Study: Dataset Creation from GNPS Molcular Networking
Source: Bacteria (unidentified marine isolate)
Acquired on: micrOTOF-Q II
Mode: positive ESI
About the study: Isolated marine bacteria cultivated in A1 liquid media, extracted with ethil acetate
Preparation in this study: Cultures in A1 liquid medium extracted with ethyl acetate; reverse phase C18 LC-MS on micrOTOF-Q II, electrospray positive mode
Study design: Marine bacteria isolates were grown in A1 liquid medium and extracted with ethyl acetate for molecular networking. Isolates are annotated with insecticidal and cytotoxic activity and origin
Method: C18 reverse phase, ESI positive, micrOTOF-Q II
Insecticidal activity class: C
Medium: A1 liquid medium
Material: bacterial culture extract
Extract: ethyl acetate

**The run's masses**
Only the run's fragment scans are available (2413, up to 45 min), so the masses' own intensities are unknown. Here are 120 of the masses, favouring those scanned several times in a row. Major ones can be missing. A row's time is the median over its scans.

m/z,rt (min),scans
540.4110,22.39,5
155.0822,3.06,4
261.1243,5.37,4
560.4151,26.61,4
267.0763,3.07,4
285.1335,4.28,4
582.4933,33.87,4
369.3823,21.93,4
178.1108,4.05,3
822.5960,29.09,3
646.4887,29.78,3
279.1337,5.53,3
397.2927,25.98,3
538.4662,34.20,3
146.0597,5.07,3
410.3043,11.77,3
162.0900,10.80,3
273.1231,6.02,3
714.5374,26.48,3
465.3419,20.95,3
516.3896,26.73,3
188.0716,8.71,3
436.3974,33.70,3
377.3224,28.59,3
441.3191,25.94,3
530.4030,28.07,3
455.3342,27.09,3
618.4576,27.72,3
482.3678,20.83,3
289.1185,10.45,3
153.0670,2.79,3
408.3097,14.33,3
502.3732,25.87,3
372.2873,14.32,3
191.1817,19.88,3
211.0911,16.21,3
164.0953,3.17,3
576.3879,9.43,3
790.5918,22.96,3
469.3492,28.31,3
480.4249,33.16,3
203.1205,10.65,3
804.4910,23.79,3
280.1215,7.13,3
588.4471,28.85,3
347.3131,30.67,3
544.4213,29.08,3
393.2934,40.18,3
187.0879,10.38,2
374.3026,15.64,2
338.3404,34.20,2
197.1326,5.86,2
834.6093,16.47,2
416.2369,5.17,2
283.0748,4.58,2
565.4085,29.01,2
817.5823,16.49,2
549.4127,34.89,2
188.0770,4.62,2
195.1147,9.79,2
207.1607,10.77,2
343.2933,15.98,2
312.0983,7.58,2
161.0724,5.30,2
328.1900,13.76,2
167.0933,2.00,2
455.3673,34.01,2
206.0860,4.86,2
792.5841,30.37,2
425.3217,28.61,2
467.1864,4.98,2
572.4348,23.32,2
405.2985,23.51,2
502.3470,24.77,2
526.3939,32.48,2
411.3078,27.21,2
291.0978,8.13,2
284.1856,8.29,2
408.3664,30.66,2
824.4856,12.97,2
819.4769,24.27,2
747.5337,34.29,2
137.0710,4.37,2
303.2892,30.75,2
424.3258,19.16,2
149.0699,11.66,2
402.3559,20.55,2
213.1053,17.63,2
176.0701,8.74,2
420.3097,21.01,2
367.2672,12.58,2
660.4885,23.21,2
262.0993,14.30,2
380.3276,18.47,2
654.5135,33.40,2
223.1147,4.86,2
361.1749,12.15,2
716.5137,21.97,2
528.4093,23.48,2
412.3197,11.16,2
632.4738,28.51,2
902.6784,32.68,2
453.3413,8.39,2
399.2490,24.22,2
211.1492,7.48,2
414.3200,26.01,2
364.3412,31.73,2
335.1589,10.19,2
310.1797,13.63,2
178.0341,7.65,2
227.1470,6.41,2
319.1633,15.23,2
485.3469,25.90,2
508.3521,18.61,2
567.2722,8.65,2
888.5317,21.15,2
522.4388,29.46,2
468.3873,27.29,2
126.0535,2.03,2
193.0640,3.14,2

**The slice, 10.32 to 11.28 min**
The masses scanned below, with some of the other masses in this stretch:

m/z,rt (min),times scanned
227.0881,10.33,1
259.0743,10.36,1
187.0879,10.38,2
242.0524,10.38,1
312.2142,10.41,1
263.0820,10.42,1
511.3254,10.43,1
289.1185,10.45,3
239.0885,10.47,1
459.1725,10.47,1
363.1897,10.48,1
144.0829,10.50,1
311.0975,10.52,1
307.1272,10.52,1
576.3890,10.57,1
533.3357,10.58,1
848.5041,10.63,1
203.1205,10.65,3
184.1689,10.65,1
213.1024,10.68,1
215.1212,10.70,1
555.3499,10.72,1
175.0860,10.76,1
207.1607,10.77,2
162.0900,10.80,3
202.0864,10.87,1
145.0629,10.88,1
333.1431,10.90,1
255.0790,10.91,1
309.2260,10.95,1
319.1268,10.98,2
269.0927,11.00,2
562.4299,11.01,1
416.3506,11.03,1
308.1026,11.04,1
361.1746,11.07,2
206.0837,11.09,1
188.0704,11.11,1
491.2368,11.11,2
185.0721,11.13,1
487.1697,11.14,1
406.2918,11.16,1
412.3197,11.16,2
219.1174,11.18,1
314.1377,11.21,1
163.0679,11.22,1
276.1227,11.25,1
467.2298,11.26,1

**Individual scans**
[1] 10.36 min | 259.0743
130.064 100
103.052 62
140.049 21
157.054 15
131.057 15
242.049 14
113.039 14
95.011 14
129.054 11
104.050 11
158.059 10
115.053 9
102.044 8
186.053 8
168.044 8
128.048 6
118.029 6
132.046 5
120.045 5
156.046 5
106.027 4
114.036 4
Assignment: Tentative formulas, best first: C10H15N2O4S+, score 0.75. The first would be C10H14N2O4S as [M+H]+. If C10H15N2O4S+: fragments: 242.049 C10H12NO4S+, 158.059 C10H8NO+, 156.046 C7H10NOS+, 140.049 C10H6N+, 130.064 C9H8N+, 129.054 C6H9O3+, 128.048 C9H6N+, 120.045 C7H6NO+, 118.029 C7H4NO+, 115.053 C9H7+, 114.036 C5H8NS+, 113.039 C9H5+, 106.027 C6H4NO+, 104.050 C7H6N+, 103.052 C8H7+, 95.011 C5H3O2+. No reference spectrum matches.

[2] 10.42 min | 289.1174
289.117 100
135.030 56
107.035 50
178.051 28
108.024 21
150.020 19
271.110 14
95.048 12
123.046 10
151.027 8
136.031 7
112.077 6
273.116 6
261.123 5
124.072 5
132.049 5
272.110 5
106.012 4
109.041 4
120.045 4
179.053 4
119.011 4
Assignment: C15H17N2O4+; most likely C15H16N2O4 as [M+H]+. No structure assigned. A better scan would help confirm this.
Peak formulas, by exact mass:
289.117: precursor
261.123: C14H17N2O3+ (loss of CO)
178.051: C9H8NO3+
120.045: C7H6NO+
107.035: C3H7O4+
106.012: C2H4NO4+
95.048: C6H7O+
Ranked candidates for C15H16N2O4 [M+H]+:
Oxotomaymycin, CC=C1CC2C(O)=Nc3cc(O)c(OC)cc3C(=O)N2C1 (30%)
CC=C1CC2C(=O)Nc3c(ccc(OC)c3O)C(=O)N2C1 (14%)
Limazepine A, CCC1=CN2C(=O)c3ccc(OC)c(O)c3N=C(O)C2C1 (6%)
not listed (50%)

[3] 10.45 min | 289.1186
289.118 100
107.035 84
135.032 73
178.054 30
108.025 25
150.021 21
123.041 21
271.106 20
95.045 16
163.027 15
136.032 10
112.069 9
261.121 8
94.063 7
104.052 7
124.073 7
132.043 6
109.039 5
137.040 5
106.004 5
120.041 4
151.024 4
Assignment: C15H17N2O4+; most likely C15H16N2O4 as [M+H]+. No structure assigned. A better scan would help confirm this.
Peak formulas, by exact mass:
289.118: precursor
271.106: C15H15N2O3+ (loss of H2O)
261.121: C14H17N2O3+ (loss of CO)
132.043: C8H6NO+
124.073: C7H10NO+
123.041: C2H7N2O4+
Ranked candidates for C15H16N2O4 [M+H]+:
Oxotomaymycin, CC=C1CC2C(O)=Nc3cc(O)c(OC)cc3C(=O)N2C1 (30%)
CC=C1CC2C(=O)Nc3c(ccc(OC)c3O)C(=O)N2C1 (14%)
Limazepine A, CCC1=CN2C(=O)c3ccc(OC)c(O)c3N=C(O)C2C1 (6%)
not listed (50%)

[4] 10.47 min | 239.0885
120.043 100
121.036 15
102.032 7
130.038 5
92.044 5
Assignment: No confident formula. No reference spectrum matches.

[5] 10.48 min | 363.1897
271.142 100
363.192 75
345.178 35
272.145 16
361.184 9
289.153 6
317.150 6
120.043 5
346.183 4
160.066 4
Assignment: Mass differences fit H2O to 345.178. Tentative formulas, best first: C19H27N2O5+, score 0.49. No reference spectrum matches.

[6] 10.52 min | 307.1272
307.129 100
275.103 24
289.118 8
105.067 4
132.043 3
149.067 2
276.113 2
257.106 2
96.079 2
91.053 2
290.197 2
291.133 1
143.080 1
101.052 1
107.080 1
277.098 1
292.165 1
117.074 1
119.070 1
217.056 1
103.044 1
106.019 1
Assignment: Tentative formulas, best first: C15H19N2O5+, score 0.46. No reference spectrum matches.

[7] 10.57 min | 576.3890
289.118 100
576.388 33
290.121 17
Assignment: Tentative formulas, best first: C31H55NNaO7+, score 0.53; C28H54N3O9+, score 0.08. The first would be C31H55NO7 as [M+Na]+. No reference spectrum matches.

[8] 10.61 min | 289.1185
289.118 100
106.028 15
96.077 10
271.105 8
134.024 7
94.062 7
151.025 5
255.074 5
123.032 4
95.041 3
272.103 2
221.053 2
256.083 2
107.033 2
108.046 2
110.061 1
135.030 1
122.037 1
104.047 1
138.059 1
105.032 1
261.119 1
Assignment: C15H17N2O4+; most likely C15H16N2O4 as [M+H]+. No structure assigned.
Peak formulas, by exact mass:
289.118: precursor
271.105: C15H15N2O3+ (loss of H2O)
255.074: C14H11N2O3+
221.053: C10H9N2O4+ (loss of C5H8)
134.024: C7H4NO2+
110.061: C6H8NO+
106.028: C6H4NO+
105.032: C7H5O+
Ranked candidates for C15H16N2O4 [M+H]+:
Oxotomaymycin, CC=C1CC2C(O)=Nc3cc(O)c(OC)cc3C(=O)N2C1 (37%)
CC=C1CC2C(=O)Nc3c(ccc(OC)c3O)C(=O)N2C1 (17%)
Limazepine A, CCC1=CN2C(=O)c3ccc(OC)c(O)c3N=C(O)C2C1 (7%)
not listed (39%)

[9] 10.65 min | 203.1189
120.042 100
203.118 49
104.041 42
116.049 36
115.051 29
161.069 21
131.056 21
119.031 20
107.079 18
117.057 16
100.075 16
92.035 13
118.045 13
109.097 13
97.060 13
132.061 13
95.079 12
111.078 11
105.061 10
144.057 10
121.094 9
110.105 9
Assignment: Best ion formula, uncertain: C12H15N2O+. A better scan would help confirm this. Some main peaks are unassigned, so the spectrum may be mixed.

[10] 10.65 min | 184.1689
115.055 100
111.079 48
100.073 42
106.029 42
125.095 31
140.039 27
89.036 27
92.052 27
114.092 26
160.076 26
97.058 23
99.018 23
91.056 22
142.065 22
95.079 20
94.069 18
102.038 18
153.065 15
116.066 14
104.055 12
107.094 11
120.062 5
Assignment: Mass differences fit C3H9N to 125.095. Fragments with one fitting formula: 114.092 C6H12NO+. No confident formula. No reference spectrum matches.

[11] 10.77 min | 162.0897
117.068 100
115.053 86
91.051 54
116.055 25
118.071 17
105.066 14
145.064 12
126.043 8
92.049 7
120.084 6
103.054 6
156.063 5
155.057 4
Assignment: Best ion formula, uncertain: C10H12NO+.
Peak formulas, by exact mass:
145.064: C10H9O+ (loss of NH3)
117.068: C9H9+ (loss of CH3NO)
115.053: C9H7+ (loss of CH5NO)
103.054: C8H7+ (loss of C2H5NO)
92.049: C6H6N+ (loss of C4H6O)

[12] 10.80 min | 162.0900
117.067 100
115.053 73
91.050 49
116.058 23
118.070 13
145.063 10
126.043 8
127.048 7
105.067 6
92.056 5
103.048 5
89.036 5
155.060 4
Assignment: Best ion formula, uncertain: C10H12NO+. The call may need more than this one scan. Some main peaks are unassigned, so the spectrum may be mixed.

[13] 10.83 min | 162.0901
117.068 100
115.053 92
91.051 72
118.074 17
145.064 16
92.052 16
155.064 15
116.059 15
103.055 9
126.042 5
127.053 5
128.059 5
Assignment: Best ion formula, uncertain: C10H12NO+.
Peak formulas, by exact mass:
145.064: C10H9O+ (loss of NH3)
127.053: C10H7+ (loss of H2O + NH3)
117.068: C9H9+ (loss of CH3NO)
115.053: C9H7+ (loss of CH5NO)
103.055: C8H7+ (loss of C2H5NO)

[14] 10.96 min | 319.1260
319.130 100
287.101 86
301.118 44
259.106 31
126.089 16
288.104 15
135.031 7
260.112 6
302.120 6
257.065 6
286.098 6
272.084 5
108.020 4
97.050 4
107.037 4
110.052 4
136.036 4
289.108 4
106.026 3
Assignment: Mass differences fit CH4O to 287.101, C2H4O2 to 259.106. No confident formula. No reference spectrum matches.

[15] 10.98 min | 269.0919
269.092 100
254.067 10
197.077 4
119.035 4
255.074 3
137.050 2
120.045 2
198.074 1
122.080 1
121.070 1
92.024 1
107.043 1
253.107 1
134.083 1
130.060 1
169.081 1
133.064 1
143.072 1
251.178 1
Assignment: C15H13N2O3+; most likely C15H12N2O3 as [M+H]+. No structure assigned.
Peak formulas, by exact mass:
269.092: precursor
255.074: C14H11N2O3+ (loss of CH2)
133.064: C9H9O+
120.045: C7H6NO+
Ranked candidates for C15H12N2O3 [M+H]+:
2-(4-hydroxy-3-methoxyphenyl)-3H-quinazolin-4-one, COc1cc(-c2nc3ccccc3c(=O)[nH]2)ccc1O (13%)
2-(2-hydroxy-3-methoxyphenyl)-3H-quinazolin-4-one, COc1cccc(-c2nc3ccccc3c(=O)[nH]2)c1O (12%)
not listed (75%)

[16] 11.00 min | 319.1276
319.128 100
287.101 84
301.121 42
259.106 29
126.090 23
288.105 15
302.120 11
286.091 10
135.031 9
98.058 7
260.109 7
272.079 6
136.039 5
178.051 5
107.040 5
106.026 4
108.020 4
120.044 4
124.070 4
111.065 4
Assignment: Mass differences fit CH4O to 287.101, C2H4O2 to 259.106. No confident formula. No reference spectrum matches.

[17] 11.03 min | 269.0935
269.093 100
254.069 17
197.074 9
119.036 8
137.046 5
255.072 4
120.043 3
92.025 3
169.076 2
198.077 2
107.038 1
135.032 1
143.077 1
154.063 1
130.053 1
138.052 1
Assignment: C15H13N2O3+; most likely C15H12N2O3 as [M+H]+. No structure assigned.
Peak formulas, by exact mass:
269.093: precursor
169.076: C11H9N2+
154.063: C11H8N+
120.043: C7H6NO+
Ranked candidates for C15H12N2O3 [M+H]+:
2-(4-hydroxy-3-methoxyphenyl)-3H-quinazolin-4-one, COc1cc(-c2nc3ccccc3c(=O)[nH]2)ccc1O (13%)
2-(2-hydroxy-3-methoxyphenyl)-3H-quinazolin-4-one, COc1cccc(-c2nc3ccccc3c(=O)[nH]2)c1O (12%)
not listed (75%)

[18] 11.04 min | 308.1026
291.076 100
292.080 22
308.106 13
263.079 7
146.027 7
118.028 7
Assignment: Mass differences fit NH3 to 291.076. Tentative formulas, best first: C17H14N3O3+, score 0.79. If C17H14N3O3+: fragments: 291.076 C17H11N2O3+, 263.079 C16H11N2O2+, 118.028 C7H4NO+. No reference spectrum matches.

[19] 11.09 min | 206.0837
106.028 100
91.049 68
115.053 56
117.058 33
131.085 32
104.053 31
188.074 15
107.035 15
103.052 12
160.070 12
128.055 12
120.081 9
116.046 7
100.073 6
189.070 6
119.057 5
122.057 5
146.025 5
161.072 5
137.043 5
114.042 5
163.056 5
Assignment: Best ion formula, uncertain: C11H12NO3+. Another ion of the same compound would help confirm this.
Peak formulas, by exact mass:
131.085: C10H11+ (loss of CHNO3)
120.081: C8H10N+ (loss of C3H2O3)
115.053: C9H7+ (loss of C2H5NO3)
106.028: C6H4NO+
103.052: C8H7+

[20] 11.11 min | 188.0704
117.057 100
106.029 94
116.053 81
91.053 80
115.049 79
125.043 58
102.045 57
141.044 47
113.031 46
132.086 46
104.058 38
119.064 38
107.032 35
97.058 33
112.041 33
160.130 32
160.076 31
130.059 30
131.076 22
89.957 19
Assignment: Best ion formula, uncertain: C11H10NO2+. Some main peaks are unassigned, so the spectrum may be mixed.

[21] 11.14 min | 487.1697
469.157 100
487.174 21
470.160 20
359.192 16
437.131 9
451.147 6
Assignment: Mass differences fit H2O to 469.157. Tentative formulas, best first: C19H27N4O11+, score 0.10. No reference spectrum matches.

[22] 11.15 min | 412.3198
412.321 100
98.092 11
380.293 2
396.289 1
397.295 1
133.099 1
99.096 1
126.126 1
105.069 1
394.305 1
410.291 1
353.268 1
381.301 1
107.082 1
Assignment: The ion is C27H42NO2+.

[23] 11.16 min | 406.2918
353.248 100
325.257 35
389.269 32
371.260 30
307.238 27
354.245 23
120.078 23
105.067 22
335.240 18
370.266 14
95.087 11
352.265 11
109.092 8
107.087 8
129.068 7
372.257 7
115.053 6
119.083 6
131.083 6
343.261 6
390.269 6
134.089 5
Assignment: Best ion formula, uncertain: C24H40NO4+.
Peak formulas, by exact mass:
389.269: C24H37O4+ (loss of NH3)
371.260: C24H35O3+ (loss of H2O + NH3)
354.245: C23H32NO2+
353.248: C24H33O2+ (loss of 2 H2O + NH3)
352.265: C24H34NO+ (loss of 3 H2O)
343.261: C23H35O2+ (loss of CH5NO2)
307.238: C23H31+
129.068: C10H9+
119.083: C9H11+
115.053: C9H7+
107.087: C8H11+
95.087: C7H11+
Ranked candidates for C24H36O4 [M+NH4]+:
3,12-Diketocholanic acid, CC(CCC(=O)O)C1CCC2C3CCC4CC(=O)CCC4(C)C3CC(=O)C12C (24%)
3alpha-Hydroxy-12-oxo-5beta-chol-6-en-24-oic Acid, CC(CCC(=O)O)C1CCC2C3C=CC4CC(O)CCC4(C)C3CC(=O)C12C (4%)
C=C1C(=O)OCC1C1CCC2(O)C3CCC4CC(O)CCC4(C)C3CCC12C (4%)
not listed (68%)

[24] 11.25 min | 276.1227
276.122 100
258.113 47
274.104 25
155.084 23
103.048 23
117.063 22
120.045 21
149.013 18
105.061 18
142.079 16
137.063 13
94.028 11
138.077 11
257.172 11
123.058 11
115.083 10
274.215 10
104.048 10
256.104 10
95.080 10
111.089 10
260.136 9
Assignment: Best ion formula, uncertain: C15H18NO4+.

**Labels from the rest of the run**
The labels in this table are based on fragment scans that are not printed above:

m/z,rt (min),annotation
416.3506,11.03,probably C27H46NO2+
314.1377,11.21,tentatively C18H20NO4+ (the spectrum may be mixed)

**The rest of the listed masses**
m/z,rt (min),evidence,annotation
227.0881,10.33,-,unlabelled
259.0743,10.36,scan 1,unlabelled
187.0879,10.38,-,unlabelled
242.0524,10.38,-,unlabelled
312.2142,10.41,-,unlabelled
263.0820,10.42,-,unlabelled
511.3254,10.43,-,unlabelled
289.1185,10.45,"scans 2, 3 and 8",probably C15H16N2O4 [M+H]+
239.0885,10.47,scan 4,unlabelled
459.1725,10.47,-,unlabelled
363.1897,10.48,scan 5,unlabelled
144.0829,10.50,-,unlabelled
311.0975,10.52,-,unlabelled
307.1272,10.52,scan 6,unlabelled
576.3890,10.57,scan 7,unlabelled
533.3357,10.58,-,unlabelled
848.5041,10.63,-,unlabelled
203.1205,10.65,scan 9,tentatively C12H15N2O+ (the spectrum may be mixed)
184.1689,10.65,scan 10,unlabelled
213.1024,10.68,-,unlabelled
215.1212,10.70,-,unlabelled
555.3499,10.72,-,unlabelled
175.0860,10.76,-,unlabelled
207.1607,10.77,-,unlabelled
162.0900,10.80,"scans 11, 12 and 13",tentatively C10H12NO+
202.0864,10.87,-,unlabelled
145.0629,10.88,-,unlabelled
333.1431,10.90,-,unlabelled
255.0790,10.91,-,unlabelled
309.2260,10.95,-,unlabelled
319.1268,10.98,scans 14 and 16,unlabelled
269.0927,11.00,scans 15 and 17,probably C15H12N2O3 [M+H]+
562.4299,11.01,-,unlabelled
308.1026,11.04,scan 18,unlabelled
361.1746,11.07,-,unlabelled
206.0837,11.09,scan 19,tentatively C11H12NO3+
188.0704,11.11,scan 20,tentatively C11H10NO2+ (the spectrum may be mixed)
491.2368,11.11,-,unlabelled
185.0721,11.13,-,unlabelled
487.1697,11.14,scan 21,unlabelled
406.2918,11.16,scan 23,tentatively C24H40NO4+
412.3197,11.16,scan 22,probably C27H42NO2+
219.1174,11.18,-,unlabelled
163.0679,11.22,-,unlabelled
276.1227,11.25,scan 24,tentatively C15H18NO4+
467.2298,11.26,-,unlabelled